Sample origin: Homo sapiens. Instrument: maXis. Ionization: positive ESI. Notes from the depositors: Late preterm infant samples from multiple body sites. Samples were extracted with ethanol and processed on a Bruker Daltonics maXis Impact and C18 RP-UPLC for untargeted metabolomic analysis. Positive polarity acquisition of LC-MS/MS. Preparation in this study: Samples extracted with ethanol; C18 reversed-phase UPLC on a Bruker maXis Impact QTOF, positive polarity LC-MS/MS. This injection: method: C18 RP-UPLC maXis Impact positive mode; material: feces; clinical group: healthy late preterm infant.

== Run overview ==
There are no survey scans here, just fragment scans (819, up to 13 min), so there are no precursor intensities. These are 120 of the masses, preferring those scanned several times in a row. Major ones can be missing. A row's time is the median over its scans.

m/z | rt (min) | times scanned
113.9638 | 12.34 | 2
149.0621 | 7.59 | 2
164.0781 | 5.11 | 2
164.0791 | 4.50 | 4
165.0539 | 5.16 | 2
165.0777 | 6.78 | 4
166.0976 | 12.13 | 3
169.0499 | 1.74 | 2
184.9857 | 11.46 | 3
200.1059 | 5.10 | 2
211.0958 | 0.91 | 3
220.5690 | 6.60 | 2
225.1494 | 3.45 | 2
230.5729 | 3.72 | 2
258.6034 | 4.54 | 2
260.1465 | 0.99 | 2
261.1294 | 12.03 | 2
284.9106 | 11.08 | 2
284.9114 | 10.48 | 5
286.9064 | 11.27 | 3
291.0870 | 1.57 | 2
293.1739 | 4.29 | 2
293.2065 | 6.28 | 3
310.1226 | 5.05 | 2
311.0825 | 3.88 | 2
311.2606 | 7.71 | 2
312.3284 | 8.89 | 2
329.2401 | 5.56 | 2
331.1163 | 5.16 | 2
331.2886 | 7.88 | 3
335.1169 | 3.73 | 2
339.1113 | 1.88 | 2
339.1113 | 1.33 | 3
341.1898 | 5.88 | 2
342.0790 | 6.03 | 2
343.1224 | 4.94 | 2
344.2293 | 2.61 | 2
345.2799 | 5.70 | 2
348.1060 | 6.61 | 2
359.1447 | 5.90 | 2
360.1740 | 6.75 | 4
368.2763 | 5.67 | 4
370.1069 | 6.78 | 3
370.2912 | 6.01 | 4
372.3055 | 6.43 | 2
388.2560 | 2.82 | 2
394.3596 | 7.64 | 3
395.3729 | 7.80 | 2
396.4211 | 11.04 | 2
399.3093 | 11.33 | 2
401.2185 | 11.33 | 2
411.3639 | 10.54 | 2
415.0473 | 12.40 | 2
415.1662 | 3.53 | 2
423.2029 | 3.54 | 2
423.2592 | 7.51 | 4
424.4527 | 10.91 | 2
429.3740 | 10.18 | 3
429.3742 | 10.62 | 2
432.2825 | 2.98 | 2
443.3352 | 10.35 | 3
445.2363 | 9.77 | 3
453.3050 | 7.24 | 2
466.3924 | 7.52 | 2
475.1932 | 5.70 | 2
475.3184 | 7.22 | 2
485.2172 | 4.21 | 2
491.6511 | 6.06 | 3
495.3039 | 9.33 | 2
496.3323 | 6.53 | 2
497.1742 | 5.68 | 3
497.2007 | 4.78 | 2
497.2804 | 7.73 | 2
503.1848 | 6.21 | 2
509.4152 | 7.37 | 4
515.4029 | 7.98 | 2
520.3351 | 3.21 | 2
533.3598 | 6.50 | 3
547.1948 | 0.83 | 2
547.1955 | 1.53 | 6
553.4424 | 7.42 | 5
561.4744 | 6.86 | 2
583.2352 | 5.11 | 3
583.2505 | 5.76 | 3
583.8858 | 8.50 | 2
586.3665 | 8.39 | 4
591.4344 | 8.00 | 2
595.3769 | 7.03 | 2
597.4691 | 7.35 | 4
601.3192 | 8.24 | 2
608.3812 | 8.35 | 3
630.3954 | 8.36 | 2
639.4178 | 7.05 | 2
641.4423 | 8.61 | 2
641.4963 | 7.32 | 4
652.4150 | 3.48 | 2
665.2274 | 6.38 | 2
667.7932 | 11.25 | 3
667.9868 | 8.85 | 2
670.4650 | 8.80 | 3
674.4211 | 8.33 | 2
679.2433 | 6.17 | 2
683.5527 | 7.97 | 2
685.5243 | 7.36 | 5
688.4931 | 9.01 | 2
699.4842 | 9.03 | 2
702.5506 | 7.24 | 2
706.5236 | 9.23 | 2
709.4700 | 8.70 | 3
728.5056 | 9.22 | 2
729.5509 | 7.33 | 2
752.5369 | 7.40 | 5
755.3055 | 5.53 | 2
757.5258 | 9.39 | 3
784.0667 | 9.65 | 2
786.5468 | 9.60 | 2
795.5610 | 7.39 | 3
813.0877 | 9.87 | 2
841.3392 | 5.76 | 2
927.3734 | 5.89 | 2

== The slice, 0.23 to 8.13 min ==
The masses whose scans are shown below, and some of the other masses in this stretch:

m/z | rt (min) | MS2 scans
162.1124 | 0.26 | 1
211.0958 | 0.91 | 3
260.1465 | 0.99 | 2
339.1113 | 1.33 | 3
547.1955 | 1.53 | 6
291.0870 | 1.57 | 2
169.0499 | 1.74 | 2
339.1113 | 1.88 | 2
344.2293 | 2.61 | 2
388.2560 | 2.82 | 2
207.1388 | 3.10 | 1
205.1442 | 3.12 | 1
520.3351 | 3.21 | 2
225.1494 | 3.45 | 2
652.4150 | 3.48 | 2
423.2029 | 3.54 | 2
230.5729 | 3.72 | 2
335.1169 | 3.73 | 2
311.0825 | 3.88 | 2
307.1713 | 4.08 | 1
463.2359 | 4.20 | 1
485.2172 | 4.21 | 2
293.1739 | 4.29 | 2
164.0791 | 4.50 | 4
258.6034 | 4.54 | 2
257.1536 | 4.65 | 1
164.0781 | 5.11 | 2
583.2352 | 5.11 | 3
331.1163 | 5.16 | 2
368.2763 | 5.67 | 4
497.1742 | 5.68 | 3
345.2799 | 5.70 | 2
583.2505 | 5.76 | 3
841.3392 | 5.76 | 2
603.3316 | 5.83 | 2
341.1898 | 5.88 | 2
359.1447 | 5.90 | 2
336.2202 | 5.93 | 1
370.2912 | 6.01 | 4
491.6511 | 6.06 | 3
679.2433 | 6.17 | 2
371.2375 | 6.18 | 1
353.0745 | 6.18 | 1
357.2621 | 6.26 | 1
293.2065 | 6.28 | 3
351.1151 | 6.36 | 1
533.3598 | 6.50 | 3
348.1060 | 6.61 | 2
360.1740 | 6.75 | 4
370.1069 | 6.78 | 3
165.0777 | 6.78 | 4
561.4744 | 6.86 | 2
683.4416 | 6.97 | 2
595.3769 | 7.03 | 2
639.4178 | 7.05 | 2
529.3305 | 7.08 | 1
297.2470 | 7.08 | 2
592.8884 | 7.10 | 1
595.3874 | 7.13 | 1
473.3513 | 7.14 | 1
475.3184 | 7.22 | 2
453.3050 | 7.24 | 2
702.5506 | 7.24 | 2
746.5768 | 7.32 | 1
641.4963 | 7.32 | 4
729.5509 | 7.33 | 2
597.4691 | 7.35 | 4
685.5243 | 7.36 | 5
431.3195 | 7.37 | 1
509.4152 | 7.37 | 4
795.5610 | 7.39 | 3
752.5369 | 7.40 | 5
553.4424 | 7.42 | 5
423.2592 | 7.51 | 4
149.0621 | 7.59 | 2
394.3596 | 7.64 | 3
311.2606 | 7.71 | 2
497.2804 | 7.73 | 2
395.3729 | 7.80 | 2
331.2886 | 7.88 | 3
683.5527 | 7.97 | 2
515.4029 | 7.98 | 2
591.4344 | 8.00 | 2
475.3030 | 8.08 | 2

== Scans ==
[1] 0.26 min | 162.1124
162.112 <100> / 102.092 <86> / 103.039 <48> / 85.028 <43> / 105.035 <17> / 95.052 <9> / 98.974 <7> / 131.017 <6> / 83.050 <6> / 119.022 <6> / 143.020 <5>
Composition C7H16NO3+; not identified further. Estimated probability 1.00.
Peak formulas, by exact mass: 83.050 C5H7O+; 85.028 C4H5O2+; 102.092 C5H12NO+ (C2H4O2 lost); 103.039 C4H7O3+ (C3H9N lost); 162.112 C7H16NO3+ precursor

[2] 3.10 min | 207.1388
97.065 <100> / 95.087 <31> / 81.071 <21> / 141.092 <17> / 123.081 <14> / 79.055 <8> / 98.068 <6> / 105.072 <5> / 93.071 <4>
Composition C13H19O2+; not identified further. Estimated probability 0.99.
Peak formulas, by exact mass: 79.055 C6H7+; 81.071 C6H9+; 93.071 C7H9+; 97.065 C6H9O+; 123.081 C8H11O+ (C5H8O lost); 141.092 C8H13O2+ (C5H6 lost)

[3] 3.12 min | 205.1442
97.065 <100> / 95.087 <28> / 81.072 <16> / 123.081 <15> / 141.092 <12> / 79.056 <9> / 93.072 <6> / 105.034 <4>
C10H21O4+; most likely C10H20O4 as [M+H]+. No structure assigned. Estimated probability 0.93.
Peak formulas, by exact mass: 79.056 C6H7+; 81.072 C6H9+; 93.072 C7H9+; 95.087 C7H11+; 97.065 C6H9O+; 123.081 C8H11O+; 141.092 C8H13O2+

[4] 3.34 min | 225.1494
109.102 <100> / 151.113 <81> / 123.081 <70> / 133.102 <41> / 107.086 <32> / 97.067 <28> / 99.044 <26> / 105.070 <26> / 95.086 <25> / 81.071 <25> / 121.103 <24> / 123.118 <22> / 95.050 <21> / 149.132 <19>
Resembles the [M+H-H2O]+ spectrum of 3-hydroxy-4-decenoic acid (CCCCCC=CC(O)CC(=O)O, m/z 169.1223); the precursor differs by +C3H4O. Ion formula C13H21O3+. The formula is firmer than the structure.
Peak formulas, by exact mass: 81.071 C6H9+; 95.050 C6H7O+; 95.086 C7H11+; 99.044 C5H7O2+; 105.070 C8H9+; 107.086 C8H11+; 109.102 C8H13+; 123.081 C8H11O+; 123.118 C9H15+; 133.102 C10H13+ (C3H8O3 lost); 151.113 C10H15O+ (C3H6O2 lost)

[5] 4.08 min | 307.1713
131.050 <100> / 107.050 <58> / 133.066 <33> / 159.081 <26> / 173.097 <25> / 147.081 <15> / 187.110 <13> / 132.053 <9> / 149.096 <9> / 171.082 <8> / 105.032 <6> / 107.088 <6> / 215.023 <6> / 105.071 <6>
Composition C21H23O2+; not identified further. Estimated probability 0.98.
Peak formulas, by exact mass: 105.071 C8H9+; 107.050 C7H7O+; 131.050 C9H7O+; 133.066 C9H9O+; 147.081 C10H11O+; 149.096 C10H13O+; 159.081 C11H11O+; 171.082 C12H11O+; 173.097 C12H13O+

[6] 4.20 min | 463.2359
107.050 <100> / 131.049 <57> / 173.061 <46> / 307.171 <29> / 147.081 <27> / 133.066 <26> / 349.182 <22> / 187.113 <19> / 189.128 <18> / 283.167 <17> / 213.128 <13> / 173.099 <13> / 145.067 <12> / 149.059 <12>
Tentative: 2-[1,7-bis(4-hydroxyphenyl)heptan-3-yloxy]-6-(hydroxymethyl)oxane-3,4,5-triol (C25H34O8, [M+H]+), c1cc(CCC(CCCCc2ccc(O)cc2)OC2OC(CO)C(O)C(O)C2O)ccc1O, or a close isomer.
Peak formulas, by exact mass: 107.050 C7H7O+; 131.049 C9H7O+; 133.066 C9H9O+; 145.067 C10H9O+; 147.081 C10H11O+; 149.059 C9H9O2+; 173.061 C11H9O2+; 187.113 C13H15O+; 189.128 C13H17O+; 213.128 C15H17O+; 349.182 C23H25O3+

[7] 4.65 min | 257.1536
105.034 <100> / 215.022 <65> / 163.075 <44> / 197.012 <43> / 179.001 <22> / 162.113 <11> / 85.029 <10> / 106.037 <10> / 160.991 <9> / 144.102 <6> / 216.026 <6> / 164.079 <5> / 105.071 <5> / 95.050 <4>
Composition C17H21O2+; not identified further. Estimated probability 0.98.
Peak formulas, by exact mass: 85.029 C4H5O2+; 95.050 C6H7O+; 105.034 C7H5O+; 105.071 C8H9+; 163.075 C10H11O2+ (C7H10 lost)

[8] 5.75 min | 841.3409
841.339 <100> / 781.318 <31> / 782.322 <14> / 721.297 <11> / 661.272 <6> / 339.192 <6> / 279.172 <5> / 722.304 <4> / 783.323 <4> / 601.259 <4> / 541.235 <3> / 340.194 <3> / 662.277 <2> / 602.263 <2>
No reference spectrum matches. No formula scored well. Losses from the precursor: C2H4O2 to 781.318, C6H12O6 to 661.272.

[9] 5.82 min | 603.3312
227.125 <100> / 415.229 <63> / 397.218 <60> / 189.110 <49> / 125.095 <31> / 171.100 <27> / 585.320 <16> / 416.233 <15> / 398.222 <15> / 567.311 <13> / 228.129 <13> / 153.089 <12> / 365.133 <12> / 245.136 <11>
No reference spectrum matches. No formula scored well. Losses from the precursor: H2O to 585.320, 2 H2O to 567.311.

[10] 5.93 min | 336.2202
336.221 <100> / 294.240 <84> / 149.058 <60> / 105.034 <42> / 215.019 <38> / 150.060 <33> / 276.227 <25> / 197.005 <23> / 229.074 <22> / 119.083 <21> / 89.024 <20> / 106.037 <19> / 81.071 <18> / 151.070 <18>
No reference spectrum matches. No formula scored well. Small ions: 89.024 C3H5O3+, 81.071 C6H9+.

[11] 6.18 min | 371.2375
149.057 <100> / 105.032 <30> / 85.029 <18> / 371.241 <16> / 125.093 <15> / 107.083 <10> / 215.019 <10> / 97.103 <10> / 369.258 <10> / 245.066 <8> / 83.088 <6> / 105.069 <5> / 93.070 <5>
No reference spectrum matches. No formula scored well. Small ions: 97.103 C7H13+, 85.029 C4H5O2+.

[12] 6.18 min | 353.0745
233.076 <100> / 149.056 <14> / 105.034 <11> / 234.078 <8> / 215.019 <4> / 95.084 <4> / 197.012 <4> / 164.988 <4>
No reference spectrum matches. Tentative formulas, best first: C13H13N4O8+, score 0.33.

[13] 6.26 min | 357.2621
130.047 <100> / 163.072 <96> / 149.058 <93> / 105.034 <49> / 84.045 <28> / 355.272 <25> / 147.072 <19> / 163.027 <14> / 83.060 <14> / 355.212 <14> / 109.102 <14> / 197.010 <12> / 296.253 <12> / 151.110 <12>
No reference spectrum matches. No formula scored well. Small ions: 109.102 C8H13+, 84.045 C4H6NO+. Possible markers: 84.045 (glutamate or glutamine fragment).

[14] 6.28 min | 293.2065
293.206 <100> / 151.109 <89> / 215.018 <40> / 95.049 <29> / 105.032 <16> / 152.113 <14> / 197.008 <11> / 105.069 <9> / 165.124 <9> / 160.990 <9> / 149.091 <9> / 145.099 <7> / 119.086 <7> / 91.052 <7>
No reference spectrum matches. No formula scored well. Small ions: 149.091 C5H13N2O3+, 119.086 C9H11+.

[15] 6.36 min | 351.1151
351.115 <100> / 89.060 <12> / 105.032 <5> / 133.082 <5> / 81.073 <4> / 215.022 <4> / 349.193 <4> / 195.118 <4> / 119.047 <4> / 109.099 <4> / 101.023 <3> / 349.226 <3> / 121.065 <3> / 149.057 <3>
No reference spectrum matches. No formula scored well. Small ions: 101.023 C4H5O3+, 89.060 C4H9O2+. Possible markers: 89.060 (polyethylene glycol unit).

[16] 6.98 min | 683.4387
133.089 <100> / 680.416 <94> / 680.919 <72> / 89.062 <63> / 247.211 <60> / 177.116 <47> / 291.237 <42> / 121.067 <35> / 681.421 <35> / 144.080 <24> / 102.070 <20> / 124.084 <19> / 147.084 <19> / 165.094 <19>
Ion formula probably C35H64NaO11+. A better scan would help confirm this.

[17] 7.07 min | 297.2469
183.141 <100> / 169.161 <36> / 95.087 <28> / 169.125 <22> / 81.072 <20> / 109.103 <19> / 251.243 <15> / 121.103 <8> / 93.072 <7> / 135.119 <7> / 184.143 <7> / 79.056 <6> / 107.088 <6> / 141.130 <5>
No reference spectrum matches. No formula scored well. Losses from the precursor: CH2O2 to 251.243. Small ions: 95.087 C7H11+.

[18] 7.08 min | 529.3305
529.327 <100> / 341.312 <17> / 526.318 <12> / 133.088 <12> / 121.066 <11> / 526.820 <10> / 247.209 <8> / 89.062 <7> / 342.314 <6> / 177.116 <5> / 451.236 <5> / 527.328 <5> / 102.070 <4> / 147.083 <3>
Composition C26H51NaO7P+; not identified further. Another ion of the same compound would help confirm this.

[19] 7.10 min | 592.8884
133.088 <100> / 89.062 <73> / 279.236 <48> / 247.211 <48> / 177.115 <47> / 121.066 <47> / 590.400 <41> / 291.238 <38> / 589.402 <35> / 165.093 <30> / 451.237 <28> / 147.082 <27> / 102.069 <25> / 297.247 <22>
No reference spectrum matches. No formula scored well. Small ions: 121.066 C8H9O+.

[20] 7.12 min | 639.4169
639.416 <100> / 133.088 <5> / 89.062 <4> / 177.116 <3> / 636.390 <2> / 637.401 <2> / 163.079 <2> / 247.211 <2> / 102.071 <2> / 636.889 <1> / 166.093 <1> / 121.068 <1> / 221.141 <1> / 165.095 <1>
Ion formula probably C33H60NaO10+. A better scan would help confirm this.

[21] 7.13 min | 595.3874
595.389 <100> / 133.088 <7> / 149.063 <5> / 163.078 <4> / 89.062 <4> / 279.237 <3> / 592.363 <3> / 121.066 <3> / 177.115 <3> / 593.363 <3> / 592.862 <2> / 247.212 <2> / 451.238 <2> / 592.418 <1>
Ion formula probably C31H56NaO9+. A better scan would help confirm this.

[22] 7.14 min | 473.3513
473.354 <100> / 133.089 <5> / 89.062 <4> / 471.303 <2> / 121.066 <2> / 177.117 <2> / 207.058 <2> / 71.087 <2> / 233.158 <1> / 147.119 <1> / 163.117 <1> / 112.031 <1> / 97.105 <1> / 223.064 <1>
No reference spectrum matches. No formula scored well. Small ions: 71.087 C5H11+.

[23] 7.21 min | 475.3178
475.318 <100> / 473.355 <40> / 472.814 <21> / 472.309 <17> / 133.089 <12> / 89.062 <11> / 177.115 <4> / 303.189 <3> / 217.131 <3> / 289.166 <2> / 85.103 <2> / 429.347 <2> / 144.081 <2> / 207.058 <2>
Ion formula probably C27H43N2O5+. The call may need more than this one scan.

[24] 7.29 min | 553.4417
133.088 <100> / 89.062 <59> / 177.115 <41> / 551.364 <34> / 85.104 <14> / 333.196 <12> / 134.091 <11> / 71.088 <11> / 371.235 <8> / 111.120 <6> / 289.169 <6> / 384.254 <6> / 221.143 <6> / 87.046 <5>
Ion formula probably C28H61N2O8+. Another ion of the same compound would help confirm this. Estimated probability 0.50.

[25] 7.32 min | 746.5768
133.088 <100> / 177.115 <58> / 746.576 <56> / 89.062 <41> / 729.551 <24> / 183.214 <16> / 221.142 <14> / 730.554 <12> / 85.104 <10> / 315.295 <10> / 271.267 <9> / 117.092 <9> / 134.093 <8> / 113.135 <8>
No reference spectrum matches. No formula scored well. Losses from the precursor: NH3 to 729.551. Small ions: 117.092 C6H13O2+.

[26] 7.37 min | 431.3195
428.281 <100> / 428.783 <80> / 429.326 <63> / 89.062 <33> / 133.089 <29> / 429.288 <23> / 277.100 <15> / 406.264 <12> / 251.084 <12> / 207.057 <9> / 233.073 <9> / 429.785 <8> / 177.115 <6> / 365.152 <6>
Ion formula probably C27H43O4+. The call may need more than this one scan. Much of the strong signal is not assigned to this ion.

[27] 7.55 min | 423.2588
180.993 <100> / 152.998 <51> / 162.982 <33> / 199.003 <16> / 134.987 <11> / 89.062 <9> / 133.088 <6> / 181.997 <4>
Ion formula probably C19H36N4NaO5+. The call may need more than this one scan. Much of the strong signal is not assigned to this ion.

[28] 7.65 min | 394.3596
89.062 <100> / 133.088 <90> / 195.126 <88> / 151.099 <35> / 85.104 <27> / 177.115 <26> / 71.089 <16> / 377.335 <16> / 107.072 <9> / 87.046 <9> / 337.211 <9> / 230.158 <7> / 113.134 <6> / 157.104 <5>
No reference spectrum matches. No formula scored well. Losses from the precursor: NH3 to 377.335. Small ions: 113.134 C8H17+, 87.046 C4H7O2+.

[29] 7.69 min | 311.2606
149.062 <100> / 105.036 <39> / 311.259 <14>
Ion formula probably C19H35O3+. Another ion of the same compound would help confirm this. Much of the strong signal is not assigned to this ion.

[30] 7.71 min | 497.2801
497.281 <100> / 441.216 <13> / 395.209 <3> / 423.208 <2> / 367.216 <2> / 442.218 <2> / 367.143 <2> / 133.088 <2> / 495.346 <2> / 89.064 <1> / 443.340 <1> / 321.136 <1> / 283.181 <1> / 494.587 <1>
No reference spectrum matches. No formula scored well. Losses from the precursor: C4H8 to 441.216.

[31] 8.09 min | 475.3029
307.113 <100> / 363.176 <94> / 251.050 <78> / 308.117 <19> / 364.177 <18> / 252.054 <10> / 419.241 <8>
C28H44O4P+; most likely C28H43O4P as [M+H]+. No structure assigned. Estimated probability 0.90.
Peak formulas, by exact mass: 307.113 C16H20O4P+; 363.176 C20H28O4P+

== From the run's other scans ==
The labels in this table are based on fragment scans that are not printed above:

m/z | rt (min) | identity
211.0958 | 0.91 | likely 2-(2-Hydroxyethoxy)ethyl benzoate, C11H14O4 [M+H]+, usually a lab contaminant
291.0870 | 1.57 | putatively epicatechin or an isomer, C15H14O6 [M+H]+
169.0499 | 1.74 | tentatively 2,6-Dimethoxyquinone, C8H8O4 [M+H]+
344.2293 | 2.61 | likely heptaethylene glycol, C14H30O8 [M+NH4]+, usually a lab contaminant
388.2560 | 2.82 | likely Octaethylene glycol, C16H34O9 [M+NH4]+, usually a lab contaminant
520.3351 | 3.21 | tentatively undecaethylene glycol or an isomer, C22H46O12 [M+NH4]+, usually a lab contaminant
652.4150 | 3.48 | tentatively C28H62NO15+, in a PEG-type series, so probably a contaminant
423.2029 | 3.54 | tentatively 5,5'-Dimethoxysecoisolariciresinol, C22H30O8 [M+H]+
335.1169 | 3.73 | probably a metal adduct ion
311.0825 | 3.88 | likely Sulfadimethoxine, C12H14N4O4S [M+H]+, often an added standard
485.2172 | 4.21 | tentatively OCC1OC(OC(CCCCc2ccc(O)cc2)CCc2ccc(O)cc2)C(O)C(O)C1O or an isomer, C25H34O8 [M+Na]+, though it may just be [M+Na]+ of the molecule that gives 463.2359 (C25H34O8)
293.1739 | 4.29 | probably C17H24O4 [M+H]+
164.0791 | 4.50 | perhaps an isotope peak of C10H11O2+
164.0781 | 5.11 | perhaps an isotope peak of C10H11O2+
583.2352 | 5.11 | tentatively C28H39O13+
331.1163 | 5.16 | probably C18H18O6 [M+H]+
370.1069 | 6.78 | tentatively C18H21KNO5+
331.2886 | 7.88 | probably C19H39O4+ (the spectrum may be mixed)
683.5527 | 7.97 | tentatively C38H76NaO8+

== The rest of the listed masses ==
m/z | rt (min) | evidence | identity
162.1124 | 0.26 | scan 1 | C7H16NO3+
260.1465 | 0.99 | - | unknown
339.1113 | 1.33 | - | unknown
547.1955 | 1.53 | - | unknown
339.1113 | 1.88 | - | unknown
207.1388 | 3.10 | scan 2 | C13H19O2+
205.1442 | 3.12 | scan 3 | probably C10H20O4 [M+H]+
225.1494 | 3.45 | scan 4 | C13H21O3+
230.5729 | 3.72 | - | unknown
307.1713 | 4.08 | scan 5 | C21H23O2+
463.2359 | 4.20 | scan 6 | tentatively 2-[1,7-bis(4-hydroxyphenyl)heptan-3-yloxy]-6-(hydroxymethyl)oxane-3,4,5-triol or an isomer, C25H34O8 [M+H]+
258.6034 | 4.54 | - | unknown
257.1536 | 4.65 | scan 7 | C17H21O2+
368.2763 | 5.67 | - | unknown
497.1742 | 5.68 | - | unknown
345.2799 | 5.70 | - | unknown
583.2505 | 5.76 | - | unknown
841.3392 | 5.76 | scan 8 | unknown
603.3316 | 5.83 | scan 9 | unknown
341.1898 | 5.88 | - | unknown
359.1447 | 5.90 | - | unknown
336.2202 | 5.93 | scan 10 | unknown
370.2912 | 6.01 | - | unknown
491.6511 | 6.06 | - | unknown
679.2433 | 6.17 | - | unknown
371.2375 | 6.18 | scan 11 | unknown
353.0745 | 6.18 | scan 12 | unknown
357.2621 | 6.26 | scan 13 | unknown
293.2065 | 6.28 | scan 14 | unknown
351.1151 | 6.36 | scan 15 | unknown
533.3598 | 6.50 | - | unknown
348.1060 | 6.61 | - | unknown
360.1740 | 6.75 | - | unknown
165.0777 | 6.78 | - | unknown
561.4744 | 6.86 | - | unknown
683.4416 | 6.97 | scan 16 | tentatively C35H64NaO11+, in a PEG-type series, so probably a contaminant
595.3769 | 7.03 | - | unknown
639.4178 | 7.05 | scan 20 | tentatively C33H60NaO10+
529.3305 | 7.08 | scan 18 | probably C26H51NaO7P+
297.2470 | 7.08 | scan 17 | unknown
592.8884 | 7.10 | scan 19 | unknown
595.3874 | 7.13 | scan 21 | tentatively C31H56NaO9+
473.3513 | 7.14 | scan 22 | unknown
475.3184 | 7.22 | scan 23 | tentatively C27H43N2O5+
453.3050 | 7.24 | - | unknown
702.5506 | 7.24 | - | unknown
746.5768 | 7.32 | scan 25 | unknown
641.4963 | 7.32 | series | probably an ethoxylated polymer, in a series 44.026 Da apart in neutral mass
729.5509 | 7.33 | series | probably an ethoxylated polymer, in a series 44.026 Da apart in neutral mass
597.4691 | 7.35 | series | probably an ethoxylated polymer, in a series 44.026 Da apart in neutral mass
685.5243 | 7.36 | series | probably an ethoxylated polymer, in a series 44.026 Da apart in neutral mass
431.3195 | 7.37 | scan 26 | tentatively C27H43O4+ (the spectrum may be mixed)
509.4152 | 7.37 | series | probably an ethoxylated polymer, in a series 44.026 Da apart in neutral mass
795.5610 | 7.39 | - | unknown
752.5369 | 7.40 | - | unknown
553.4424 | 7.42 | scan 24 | tentatively C28H61N2O8+
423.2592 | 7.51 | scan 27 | tentatively C19H36N4NaO5+ (the spectrum may be mixed)
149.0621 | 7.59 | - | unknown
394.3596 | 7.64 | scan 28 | unknown
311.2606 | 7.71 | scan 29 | tentatively C19H35O3+ (the spectrum may be mixed)
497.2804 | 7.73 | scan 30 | unknown
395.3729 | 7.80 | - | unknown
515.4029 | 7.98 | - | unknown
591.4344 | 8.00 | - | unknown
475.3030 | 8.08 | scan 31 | probably C28H43O4P [M+H]+